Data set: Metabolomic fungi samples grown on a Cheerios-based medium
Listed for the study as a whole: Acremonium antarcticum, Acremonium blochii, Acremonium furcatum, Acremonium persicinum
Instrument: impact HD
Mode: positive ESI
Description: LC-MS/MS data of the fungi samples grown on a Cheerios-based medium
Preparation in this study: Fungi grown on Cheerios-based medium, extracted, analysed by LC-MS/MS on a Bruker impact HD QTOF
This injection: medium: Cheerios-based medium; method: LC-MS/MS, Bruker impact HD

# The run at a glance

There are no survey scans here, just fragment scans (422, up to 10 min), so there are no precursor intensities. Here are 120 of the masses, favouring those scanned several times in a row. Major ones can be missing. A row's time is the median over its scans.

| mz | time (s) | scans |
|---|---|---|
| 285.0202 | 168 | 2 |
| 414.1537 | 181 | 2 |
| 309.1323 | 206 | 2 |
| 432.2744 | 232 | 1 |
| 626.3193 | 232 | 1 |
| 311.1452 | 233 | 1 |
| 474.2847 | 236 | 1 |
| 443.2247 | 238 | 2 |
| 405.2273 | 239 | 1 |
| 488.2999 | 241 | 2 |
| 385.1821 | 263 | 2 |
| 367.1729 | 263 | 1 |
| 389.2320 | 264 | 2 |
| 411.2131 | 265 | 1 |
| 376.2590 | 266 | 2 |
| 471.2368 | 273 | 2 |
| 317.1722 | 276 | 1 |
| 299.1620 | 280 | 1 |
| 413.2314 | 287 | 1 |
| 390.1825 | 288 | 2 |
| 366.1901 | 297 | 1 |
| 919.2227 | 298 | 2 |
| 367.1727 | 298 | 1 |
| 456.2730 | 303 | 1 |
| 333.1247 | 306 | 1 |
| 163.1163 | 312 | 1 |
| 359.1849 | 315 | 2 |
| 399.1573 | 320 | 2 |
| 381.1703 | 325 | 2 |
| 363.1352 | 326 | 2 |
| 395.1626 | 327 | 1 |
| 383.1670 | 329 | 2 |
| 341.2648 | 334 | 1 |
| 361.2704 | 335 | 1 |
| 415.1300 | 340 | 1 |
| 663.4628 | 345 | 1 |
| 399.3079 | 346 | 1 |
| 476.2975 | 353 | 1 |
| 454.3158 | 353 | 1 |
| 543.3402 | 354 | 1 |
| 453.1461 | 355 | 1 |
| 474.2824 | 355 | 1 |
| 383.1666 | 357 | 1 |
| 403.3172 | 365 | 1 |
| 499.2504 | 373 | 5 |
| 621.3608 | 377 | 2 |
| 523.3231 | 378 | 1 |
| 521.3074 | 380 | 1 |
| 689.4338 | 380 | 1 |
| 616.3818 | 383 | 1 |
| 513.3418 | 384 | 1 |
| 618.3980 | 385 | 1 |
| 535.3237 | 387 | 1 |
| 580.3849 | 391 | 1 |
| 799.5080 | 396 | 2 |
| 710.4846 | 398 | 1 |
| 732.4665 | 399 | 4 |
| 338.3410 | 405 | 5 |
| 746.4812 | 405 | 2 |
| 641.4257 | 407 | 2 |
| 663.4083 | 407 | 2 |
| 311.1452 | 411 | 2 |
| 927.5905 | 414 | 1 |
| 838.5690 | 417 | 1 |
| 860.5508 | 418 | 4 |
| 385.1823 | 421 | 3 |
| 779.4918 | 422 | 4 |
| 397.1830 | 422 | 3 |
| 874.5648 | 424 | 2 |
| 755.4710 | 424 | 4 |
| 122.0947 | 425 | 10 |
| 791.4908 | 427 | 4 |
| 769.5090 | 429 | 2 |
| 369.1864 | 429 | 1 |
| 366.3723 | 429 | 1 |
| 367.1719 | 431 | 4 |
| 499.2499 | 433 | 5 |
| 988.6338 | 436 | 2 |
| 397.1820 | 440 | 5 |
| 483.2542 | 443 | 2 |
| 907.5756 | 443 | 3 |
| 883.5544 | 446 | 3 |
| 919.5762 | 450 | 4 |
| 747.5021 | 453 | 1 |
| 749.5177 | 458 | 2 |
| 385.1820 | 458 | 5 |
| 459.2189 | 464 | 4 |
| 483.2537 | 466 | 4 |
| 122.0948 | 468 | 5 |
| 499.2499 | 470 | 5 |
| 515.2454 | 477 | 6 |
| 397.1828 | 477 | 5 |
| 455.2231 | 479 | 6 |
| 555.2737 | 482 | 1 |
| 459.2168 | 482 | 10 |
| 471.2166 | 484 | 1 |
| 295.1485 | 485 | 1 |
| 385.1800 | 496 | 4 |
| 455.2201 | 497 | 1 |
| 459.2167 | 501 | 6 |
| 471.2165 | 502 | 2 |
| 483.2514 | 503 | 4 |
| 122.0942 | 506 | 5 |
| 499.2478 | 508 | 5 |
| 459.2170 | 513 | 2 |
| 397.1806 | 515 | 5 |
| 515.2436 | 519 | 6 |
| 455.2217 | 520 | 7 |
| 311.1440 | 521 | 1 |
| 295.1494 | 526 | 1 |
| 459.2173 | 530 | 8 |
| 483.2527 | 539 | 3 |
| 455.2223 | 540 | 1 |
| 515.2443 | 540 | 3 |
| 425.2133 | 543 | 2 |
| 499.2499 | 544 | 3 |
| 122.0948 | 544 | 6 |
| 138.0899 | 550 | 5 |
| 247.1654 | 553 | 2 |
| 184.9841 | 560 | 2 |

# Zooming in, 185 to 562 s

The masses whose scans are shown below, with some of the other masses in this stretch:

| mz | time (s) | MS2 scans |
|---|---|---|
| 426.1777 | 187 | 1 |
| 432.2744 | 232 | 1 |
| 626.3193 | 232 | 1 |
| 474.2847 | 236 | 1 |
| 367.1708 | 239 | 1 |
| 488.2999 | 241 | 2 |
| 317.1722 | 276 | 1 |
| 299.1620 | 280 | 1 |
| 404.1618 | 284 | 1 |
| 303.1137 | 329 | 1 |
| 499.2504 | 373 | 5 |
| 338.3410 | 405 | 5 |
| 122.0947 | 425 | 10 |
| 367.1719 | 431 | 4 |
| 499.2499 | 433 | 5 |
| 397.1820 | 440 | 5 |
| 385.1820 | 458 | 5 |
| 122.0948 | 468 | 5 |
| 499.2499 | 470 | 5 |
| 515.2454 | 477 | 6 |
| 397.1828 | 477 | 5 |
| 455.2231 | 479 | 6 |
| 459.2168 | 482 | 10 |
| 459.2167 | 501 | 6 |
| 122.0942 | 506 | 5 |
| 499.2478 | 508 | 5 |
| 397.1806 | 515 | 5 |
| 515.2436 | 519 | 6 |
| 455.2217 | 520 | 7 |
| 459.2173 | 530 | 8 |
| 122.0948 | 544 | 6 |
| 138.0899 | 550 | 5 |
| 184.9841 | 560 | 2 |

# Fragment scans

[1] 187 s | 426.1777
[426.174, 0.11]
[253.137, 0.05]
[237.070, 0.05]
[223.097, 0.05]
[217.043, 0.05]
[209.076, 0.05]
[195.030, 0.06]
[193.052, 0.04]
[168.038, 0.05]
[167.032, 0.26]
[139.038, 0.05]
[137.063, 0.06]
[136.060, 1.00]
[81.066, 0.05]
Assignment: Ion C21H24N5O5+, likely [M+H]+ of C21H23N5O5; structure open. (p = 0.84).
Fragment ions:
  426.174 precursor
  223.097 C13H11N4+
  139.038 C7H7O3+
Chance of each structure for C21H23N5O5 [M+H]+:
  17% CC1CCCC(n2cnc3c(N)ncnc32)CC(=O)c2c(O)cc(O)cc2CC(=O)O1 (in silico)
  83% something else

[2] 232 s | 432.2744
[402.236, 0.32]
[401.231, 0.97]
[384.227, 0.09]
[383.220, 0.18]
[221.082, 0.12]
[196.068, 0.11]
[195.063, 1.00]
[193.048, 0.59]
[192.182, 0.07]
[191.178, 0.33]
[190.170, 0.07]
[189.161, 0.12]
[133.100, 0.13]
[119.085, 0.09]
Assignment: Neutral losses: CH5N to 401.231. Low-mass fragments fit 119.085 C9H11+.

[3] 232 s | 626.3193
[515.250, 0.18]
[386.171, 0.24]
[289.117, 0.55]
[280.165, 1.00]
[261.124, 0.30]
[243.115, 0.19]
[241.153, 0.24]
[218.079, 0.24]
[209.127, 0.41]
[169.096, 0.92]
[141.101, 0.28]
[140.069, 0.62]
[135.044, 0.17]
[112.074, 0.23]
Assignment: Ion C32H44N5O8+, likely [M+H]+ of C32H43N5O8; structure open. (p = 0.79).
Fragment ions:
  289.117 C15H17N2O4+
  280.165 C14H22N3O3+
  261.124 C14H17N2O3+
  243.115 C19H15+
  241.153 C12H21N2O3+
  209.127 C11H17N2O2+
  141.101 C7H13N2O+
  135.044 C8H7O2+

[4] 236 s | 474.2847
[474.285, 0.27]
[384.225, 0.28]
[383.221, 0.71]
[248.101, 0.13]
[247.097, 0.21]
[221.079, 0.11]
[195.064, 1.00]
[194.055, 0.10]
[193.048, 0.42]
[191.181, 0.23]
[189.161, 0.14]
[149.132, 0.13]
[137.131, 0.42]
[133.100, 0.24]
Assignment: Ion C27H40NO6+, likely [M+NH4]+ of C27H36O6; structure open. (p = 0.84).
Fragment ions:
  474.285 precursor
  383.221 C24H31O4+
  247.097 C14H15O4+
  221.079 C12H13O4+
  195.064 C10H11O4+
  193.048 C10H9O4+
  149.132 C11H17+
  133.100 C10H13+

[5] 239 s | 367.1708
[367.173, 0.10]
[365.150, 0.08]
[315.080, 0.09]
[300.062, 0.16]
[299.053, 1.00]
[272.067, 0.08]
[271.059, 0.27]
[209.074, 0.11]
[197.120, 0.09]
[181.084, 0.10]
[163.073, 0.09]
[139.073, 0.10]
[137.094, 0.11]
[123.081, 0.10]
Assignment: Tentative composition C17H28NaO7+. A better scan would help confirm this. Some main peaks are unassigned, so the spectrum may be mixed.

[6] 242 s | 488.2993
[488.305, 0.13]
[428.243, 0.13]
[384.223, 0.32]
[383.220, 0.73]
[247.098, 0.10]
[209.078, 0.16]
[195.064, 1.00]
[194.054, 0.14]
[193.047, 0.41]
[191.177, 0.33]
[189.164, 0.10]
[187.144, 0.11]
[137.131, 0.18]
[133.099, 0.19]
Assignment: Not annotated.

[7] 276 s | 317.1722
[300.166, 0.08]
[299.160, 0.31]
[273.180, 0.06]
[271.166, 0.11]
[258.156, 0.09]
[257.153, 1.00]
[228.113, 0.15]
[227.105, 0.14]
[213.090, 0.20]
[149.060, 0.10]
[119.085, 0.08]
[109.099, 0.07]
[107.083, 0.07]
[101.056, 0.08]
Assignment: Tentative composition C17H26NaO4+. (p = 0.54).
Fragment ions:
  299.160 C17H24NaO3+
  273.180 C16H26NaO2+
  271.166 C16H24NaO2+
  149.060 C9H9O2+
  119.085 C9H11+

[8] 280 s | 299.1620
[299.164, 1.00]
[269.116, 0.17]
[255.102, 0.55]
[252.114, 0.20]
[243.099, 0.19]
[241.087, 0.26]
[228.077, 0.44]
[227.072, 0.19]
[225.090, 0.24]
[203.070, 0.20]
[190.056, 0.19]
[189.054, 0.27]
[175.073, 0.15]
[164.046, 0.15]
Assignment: Tentatively CCC(C)C=C(C)C=CC(=O)Cc1cc(O)c(C)c(O)c1C=O (C19H24O4, [M+H-H2O]+). (p = 0.57).
Fragment ions:
  299.164 precursor
  269.116 C17H17O3+
  255.102 C16H15O3+
  241.087 C15H13O3+
  227.072 C14H11O3+
  225.090 C15H13O2+
  203.070 C12H11O3+
  189.054 C11H9O3+
Chance of each structure for C19H24O4 [M+H-H2O]+:
  57% CCC(C)C=C(C)C=CC(=O)Cc1cc(O)c(C)c(O)c1C=O
  43% something else

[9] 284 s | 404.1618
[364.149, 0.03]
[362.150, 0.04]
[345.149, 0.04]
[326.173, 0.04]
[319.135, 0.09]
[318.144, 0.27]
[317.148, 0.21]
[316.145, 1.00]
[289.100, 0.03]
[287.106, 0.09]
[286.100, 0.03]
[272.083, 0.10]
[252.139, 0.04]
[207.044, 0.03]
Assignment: Tentative formulas, best first: C21H27NO5P+ 0.61. If right, neutral C21H26NO5P, [M+H]+. Under C21H27NO5P+: assigned product ions: 362.150 C19H25NO4P+, 287.106 C20H15O2+, 252.139 C17H18NO+.

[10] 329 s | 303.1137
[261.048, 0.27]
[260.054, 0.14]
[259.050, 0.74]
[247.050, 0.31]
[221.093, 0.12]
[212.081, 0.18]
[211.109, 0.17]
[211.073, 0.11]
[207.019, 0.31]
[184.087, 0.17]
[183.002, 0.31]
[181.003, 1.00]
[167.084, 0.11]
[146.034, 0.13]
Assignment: Neutral losses: C4H8 to 247.050.

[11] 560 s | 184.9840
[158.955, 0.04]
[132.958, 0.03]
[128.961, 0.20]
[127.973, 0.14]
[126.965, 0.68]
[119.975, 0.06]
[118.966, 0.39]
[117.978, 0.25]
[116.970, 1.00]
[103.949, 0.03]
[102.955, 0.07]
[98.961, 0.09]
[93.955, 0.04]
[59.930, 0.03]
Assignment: Likely inorganic or metal-containing ion. (p = 0.80)

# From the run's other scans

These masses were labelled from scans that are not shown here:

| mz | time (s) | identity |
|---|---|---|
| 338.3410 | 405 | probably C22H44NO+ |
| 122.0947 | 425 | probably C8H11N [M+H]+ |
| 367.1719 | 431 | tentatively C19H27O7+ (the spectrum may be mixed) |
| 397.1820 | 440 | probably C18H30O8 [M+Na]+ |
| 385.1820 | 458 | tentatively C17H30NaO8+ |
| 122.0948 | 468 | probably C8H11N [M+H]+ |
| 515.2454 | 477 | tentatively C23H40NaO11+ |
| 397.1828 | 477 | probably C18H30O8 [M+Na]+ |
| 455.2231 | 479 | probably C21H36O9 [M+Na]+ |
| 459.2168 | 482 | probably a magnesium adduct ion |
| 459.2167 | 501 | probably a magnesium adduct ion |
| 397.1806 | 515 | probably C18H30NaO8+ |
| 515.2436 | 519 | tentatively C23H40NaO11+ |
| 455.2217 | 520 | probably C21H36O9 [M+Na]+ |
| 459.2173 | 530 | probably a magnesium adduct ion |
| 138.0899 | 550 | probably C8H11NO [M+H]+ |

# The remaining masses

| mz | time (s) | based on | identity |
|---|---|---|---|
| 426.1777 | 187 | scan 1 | probably C21H23N5O5 [M+H]+ |
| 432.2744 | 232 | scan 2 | unknown |
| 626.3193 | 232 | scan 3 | probably C32H43N5O8 [M+H]+ |
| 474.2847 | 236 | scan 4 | probably C27H36O6 [M+NH4]+ |
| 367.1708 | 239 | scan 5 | tentatively C17H28NaO7+ (the spectrum may be mixed) |
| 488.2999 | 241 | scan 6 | unknown |
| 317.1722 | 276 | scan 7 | tentatively C17H26NaO4+ |
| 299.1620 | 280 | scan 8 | tentatively CCC(C)C=C(C)C=CC(=O)Cc1cc(O)c(C)c(O)c1C=O, C19H24O4 [M+H-H2O]+ |
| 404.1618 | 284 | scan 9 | unknown |
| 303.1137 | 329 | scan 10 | unknown |
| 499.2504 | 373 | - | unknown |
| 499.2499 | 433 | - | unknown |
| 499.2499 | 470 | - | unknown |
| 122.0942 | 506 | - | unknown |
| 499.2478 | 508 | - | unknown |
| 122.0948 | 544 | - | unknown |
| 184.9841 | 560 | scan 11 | probably an inorganic or metal-containing ion |